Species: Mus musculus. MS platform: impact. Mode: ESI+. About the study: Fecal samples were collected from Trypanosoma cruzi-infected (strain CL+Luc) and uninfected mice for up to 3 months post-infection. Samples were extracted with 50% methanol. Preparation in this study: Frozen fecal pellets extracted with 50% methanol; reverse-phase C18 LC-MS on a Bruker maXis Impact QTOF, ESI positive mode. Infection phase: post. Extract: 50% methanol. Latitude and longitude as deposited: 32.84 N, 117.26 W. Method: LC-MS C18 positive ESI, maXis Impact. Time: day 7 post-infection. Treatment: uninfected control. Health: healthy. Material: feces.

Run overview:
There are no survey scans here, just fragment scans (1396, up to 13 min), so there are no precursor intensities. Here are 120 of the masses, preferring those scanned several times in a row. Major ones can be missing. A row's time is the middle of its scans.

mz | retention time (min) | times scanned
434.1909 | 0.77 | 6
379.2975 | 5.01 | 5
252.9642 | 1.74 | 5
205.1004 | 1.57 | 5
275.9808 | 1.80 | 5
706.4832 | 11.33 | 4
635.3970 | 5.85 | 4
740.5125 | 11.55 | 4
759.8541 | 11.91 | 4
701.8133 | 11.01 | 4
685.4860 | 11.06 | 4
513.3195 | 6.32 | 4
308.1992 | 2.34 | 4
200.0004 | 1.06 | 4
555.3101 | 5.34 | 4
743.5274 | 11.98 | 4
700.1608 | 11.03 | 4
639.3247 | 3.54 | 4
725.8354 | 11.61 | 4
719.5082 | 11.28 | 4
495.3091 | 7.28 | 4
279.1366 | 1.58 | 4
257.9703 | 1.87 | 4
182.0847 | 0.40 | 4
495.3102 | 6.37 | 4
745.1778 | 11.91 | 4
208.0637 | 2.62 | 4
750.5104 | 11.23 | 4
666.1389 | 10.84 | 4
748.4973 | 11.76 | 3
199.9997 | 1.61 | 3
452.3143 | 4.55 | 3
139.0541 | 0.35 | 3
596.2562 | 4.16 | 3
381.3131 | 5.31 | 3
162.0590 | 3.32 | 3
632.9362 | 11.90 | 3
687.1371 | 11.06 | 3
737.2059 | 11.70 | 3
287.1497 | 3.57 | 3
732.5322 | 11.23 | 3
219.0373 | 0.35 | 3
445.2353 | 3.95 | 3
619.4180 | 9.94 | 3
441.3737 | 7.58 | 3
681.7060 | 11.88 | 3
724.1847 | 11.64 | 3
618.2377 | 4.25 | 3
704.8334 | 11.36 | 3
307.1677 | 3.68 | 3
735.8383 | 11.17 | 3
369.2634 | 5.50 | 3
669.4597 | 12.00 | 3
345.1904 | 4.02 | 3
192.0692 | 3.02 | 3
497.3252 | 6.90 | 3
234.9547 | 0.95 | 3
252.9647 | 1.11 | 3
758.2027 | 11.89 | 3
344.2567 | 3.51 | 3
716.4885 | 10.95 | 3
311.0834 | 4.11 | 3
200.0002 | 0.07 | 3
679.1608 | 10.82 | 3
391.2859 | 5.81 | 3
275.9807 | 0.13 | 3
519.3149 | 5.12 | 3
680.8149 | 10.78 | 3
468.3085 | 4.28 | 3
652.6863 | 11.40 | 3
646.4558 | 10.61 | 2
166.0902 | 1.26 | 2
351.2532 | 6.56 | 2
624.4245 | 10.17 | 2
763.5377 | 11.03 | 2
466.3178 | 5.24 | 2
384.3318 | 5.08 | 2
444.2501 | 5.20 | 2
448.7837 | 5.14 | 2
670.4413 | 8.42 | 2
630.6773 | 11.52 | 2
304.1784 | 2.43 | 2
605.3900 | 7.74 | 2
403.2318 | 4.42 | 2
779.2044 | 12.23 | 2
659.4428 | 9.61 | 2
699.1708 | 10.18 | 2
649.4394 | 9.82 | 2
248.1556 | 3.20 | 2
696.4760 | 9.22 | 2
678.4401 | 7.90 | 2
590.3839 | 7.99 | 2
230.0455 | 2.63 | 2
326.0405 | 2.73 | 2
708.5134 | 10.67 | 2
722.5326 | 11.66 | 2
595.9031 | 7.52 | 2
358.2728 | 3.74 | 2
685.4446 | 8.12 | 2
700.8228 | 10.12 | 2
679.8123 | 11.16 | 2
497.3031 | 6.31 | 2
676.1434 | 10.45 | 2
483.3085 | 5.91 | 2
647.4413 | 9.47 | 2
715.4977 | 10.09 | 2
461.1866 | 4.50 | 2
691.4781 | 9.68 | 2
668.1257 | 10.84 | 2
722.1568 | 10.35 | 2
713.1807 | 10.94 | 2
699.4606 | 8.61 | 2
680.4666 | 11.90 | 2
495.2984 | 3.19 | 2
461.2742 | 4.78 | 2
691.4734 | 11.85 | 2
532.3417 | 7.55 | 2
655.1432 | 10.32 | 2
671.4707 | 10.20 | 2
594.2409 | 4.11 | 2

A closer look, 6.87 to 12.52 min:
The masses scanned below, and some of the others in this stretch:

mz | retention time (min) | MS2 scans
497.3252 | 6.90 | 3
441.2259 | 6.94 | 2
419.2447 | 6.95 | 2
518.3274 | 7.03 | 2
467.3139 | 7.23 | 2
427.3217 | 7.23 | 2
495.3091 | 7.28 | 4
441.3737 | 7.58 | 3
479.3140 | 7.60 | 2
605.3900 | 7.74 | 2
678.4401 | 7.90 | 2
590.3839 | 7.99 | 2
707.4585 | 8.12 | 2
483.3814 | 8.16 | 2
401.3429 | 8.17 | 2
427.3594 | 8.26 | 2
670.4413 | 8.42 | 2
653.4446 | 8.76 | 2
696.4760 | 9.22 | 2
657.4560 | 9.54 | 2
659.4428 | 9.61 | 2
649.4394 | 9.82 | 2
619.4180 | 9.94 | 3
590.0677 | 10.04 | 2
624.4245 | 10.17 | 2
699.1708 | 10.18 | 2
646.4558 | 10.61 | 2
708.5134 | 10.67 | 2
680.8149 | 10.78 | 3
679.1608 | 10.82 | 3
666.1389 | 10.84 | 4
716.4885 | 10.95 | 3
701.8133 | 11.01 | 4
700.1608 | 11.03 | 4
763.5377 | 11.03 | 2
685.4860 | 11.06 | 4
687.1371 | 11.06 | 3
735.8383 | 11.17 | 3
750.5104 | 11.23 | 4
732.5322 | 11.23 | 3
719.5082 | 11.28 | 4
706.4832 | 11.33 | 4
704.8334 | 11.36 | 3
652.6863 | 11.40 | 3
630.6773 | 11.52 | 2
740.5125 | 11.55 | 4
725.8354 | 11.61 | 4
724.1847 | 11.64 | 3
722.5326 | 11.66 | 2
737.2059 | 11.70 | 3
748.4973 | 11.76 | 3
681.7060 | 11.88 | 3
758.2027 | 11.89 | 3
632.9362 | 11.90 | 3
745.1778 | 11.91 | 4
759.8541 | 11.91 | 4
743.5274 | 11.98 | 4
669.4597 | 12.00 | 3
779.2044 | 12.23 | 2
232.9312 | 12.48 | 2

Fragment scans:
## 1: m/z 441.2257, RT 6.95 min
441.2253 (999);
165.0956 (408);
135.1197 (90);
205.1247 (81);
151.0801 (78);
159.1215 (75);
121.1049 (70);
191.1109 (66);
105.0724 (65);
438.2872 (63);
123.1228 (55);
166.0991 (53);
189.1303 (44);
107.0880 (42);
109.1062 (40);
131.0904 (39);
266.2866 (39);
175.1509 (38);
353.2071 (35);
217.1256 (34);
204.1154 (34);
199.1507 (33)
Composition C24H34NaO6+; not identified further. This scan alone may not settle the call.

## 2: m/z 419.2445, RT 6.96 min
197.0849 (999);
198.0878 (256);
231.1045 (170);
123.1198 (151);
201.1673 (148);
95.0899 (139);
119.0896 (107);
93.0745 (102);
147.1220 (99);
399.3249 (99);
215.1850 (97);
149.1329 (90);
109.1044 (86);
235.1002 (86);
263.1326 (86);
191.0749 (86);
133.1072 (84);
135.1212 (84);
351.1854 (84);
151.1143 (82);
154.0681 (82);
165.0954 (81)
Ion formula probably C24H35O6+. This scan alone may not settle the call. Some main peaks are unassigned, so the spectrum may be mixed.

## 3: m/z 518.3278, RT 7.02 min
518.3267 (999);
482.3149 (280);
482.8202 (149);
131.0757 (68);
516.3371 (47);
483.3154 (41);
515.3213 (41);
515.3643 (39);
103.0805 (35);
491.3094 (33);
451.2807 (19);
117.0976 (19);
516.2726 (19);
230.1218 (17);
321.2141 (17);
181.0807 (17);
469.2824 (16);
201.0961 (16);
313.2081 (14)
Ion formula probably C26H49NO7P+. This scan alone may not settle the call.

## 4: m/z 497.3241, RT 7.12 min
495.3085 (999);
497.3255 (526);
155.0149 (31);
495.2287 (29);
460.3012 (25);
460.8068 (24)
Ion formula probably C29H46NaO5+. This scan alone may not settle the call.

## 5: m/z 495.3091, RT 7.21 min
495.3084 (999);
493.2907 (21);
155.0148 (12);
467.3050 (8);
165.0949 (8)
Ion formula probably C26H43N2O7+. This scan alone may not settle the call.

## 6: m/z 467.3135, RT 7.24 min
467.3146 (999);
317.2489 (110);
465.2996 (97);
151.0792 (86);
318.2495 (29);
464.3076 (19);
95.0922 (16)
Ion formula probably C28H44NaO4+. This scan alone may not settle the call.

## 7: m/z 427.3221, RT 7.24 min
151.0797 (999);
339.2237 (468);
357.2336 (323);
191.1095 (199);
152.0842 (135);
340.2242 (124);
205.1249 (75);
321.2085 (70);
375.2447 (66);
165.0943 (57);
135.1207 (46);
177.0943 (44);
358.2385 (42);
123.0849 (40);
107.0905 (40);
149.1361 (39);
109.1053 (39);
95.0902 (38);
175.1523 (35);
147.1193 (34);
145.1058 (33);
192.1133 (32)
C28H43O3+; most likely C28H42O3 as [M+H]+. No structure assigned. Some main peaks are unassigned, so the spectrum may be mixed.

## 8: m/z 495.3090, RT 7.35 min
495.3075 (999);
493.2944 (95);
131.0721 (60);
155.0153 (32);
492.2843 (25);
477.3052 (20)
Ion formula probably C24H48O8P+. This scan alone may not settle the call.

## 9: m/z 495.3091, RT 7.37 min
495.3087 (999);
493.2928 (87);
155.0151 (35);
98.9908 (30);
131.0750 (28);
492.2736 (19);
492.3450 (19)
Ion formula probably C24H48O8P+. This scan alone may not settle the call.

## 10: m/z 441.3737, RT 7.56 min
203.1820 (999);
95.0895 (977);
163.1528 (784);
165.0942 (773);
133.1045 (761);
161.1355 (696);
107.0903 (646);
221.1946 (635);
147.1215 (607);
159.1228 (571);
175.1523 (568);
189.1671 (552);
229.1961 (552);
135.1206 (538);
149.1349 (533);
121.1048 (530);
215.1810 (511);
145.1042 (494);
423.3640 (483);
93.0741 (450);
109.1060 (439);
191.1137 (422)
Composition C30H49O2+; not identified further. This scan alone may not settle the call. Some main peaks are unassigned, so the spectrum may be mixed.

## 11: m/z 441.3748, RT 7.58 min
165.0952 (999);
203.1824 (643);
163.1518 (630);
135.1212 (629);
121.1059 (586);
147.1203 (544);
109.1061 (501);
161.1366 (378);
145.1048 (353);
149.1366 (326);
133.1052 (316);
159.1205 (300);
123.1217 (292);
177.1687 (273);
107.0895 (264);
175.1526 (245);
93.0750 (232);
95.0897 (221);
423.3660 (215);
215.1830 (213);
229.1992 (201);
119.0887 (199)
Composition C30H49O2+; not identified further. This scan alone may not settle the call. Some main peaks are unassigned, so the spectrum may be mixed.

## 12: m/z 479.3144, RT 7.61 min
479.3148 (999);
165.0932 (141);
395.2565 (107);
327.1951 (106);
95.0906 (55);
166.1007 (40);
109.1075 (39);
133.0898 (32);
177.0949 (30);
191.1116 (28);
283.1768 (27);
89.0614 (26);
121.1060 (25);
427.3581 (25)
Ion formula probably C29H44NaO4+. This scan alone may not settle the call.
Ranked candidates for C29H44O4 [M+Na]+:
- Callystatin A, CCC(C=CC1CC=CC(=O)O1)=CC(C)CC=CC(C)=CC(C)C(=O)C(C)C(O)C(C)CC: 26%
- COc1cc(C)c(OC)c(CC=C(C)CCC=C(C)CCCC(C)C(=O)CC2OC2(C)C)c1: 4%
- something else: 70%
Peak assignments:
- 165.0932 C10H13O2+
- 395.2565 C24H36NaO3+
- 479.3148 C29H44NaO4+ precursor

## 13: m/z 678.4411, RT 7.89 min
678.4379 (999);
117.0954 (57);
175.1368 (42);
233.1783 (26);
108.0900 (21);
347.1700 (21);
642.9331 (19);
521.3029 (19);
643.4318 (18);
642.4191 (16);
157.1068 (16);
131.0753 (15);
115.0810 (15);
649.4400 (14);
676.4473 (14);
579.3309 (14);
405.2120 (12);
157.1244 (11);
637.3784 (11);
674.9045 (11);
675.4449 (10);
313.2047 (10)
Precursor loses 2 H2O to 642.4191. No confident formula. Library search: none.

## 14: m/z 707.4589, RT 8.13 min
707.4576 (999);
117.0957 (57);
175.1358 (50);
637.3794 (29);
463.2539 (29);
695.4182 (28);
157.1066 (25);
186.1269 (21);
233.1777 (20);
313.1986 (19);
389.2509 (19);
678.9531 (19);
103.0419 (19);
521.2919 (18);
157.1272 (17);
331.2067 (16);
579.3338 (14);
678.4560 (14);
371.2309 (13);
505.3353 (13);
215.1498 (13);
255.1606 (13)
Ion formula probably C34H68NaO13+. This scan alone may not settle the call.

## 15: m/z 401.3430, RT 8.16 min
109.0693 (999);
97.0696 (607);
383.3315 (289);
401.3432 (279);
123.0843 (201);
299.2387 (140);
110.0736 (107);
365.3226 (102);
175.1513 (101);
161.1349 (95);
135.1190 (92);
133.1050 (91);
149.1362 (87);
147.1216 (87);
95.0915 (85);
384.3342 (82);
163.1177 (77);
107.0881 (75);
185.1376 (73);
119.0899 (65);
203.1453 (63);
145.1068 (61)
C27H45O2+; most likely C27H44O2 as [M+H]+. No structure assigned. Some main peaks are unassigned, so the spectrum may be mixed.

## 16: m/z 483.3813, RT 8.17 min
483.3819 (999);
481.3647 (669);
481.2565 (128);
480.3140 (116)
Ion formula probably C30H52NaO3+. This scan alone may not settle the call.

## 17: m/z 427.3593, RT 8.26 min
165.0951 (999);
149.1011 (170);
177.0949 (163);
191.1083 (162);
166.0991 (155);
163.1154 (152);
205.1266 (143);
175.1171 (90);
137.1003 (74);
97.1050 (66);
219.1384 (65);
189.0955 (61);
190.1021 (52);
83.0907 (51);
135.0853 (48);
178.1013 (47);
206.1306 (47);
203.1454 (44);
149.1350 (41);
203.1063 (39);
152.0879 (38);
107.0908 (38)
Ion formula probably C29H47O2+. This scan alone may not settle the call. Some main peaks are unassigned, so the spectrum may be mixed.

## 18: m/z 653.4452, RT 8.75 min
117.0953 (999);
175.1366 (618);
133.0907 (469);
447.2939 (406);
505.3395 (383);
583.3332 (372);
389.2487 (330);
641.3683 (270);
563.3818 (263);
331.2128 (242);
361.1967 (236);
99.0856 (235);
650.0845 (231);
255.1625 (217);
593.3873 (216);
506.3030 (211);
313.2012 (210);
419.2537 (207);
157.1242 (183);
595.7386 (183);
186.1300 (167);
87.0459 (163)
No confident formula. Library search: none.

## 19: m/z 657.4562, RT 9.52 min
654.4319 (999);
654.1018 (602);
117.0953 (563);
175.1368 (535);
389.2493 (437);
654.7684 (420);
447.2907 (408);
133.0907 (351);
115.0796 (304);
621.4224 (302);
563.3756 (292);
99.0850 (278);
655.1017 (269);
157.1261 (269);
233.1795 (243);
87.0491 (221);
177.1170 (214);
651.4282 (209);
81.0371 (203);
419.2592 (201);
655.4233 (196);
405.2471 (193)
Ion formula probably C34H66NaO10+. This spectrum alone may not be enough to confirm it. Some main peaks are unassigned, so the spectrum may be mixed.

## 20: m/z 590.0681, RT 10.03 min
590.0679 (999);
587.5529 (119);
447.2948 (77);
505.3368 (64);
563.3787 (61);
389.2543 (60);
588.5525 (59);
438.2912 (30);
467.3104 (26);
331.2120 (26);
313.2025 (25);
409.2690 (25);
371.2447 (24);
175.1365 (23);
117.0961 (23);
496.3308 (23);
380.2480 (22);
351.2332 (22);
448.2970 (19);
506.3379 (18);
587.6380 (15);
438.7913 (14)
Likely inorganic or metal-containing ion. This scan alone may not settle the call.

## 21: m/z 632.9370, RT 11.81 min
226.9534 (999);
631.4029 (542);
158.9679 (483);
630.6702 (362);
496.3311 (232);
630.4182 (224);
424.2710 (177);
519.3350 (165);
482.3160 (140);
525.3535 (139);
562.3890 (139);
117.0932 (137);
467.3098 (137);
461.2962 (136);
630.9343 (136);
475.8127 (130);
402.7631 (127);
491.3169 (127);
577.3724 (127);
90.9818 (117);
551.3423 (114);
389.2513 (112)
Likely inorganic or metal-containing ion. This scan alone may not settle the call.

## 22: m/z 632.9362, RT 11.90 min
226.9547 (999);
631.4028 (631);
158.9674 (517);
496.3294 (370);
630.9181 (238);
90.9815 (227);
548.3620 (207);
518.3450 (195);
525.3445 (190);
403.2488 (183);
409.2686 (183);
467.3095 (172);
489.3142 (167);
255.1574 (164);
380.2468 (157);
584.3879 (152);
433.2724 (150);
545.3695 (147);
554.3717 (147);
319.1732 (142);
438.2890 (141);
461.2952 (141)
Likely inorganic or metal-containing ion. This scan alone may not settle the call.

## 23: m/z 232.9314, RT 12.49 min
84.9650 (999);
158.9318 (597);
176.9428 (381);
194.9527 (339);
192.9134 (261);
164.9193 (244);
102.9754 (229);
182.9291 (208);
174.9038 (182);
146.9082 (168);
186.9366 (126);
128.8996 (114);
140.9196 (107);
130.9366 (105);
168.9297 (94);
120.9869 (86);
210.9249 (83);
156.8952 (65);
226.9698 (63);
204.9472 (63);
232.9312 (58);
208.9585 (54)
Likely inorganic or metal-containing ion.

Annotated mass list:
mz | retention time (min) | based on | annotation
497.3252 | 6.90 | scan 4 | tentatively C29H46NaO5+
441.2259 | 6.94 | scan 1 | probably C24H34NaO6+
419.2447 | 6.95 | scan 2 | tentatively C24H35O6+ (the spectrum may be mixed)
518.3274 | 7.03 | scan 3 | tentatively C26H49NO7P+, in a PEG-type series, so probably a contaminant
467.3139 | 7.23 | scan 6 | tentatively C28H44NaO4+
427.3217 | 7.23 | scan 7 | probably C28H42O3 [M+H]+ (the spectrum may be mixed)
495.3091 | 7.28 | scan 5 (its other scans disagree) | tentatively C26H43N2O7+
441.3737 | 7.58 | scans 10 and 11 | probably C30H49O2+ (the spectrum may be mixed)
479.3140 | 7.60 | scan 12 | tentatively C29H44NaO4+
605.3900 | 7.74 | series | probably a PEG-type polymer or detergent, one of a series with steps of C2H4O
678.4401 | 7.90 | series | probably a PEG-type polymer or detergent, one of a series with steps of C2H4O
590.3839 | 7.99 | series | probably a PEG-type polymer or detergent, one of a series with steps of C2H4O
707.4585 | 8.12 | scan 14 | tentatively C34H68NaO13+, in a PEG-type series, so probably a contaminant
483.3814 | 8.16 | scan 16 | tentatively C30H52NaO3+
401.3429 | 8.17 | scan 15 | probably C27H44O2 [M+H]+ (the spectrum may be mixed)
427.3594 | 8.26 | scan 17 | tentatively C29H47O2+ (the spectrum may be mixed)
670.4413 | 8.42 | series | probably a PEG-type polymer or detergent, one of a series with steps of C2H4O
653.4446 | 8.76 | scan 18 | not assigned
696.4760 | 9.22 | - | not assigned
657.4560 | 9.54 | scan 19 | tentatively C34H66NaO10+ (the spectrum may be mixed), in a PEG-type series, so probably a contaminant
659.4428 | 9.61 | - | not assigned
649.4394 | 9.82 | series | probably a PEG-type polymer or detergent, one of a series with steps of C2H4O
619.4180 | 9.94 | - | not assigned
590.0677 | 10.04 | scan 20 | probably an inorganic or metal-containing ion
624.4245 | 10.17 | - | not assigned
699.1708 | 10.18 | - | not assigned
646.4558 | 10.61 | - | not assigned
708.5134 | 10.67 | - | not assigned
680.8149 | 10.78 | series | probably a PEG-type polymer or detergent, one of a series with steps of C2H4O
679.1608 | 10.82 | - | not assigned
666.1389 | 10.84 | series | probably a PEG-type polymer or detergent, one of a series with steps of C2H4O
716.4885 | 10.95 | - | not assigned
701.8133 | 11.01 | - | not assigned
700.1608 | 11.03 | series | probably a PEG-type polymer or detergent, one of a series with steps of C2H4O
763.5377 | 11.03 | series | probably a PEG-type polymer or detergent, one of a series with steps of C2H4O
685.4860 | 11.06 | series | probably a PEG-type polymer or detergent, one of a series with steps of C2H4O
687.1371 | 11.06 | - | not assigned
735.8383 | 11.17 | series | probably a PEG-type polymer or detergent, one of a series with steps of C2H4O
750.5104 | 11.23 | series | probably a PEG-type polymer or detergent, one of a series with steps of C2H4O
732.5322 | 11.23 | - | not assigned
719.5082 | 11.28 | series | probably a PEG-type polymer or detergent, one of a series with steps of C2H4O
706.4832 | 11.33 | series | probably a PEG-type polymer or detergent, one of a series with steps of C2H4O
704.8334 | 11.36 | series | probably a PEG-type polymer or detergent, one of a series with steps of C2H4O
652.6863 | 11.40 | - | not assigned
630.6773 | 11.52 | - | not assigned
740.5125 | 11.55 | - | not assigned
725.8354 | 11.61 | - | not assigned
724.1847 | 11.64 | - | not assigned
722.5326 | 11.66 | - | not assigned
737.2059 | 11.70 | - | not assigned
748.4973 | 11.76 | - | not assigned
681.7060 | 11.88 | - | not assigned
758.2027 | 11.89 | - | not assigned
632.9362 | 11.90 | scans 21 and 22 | probably an inorganic or metal-containing ion
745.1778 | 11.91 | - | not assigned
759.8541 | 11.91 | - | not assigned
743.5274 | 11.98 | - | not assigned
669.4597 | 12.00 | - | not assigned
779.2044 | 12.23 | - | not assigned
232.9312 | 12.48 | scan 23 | probably an inorganic or metal-containing ion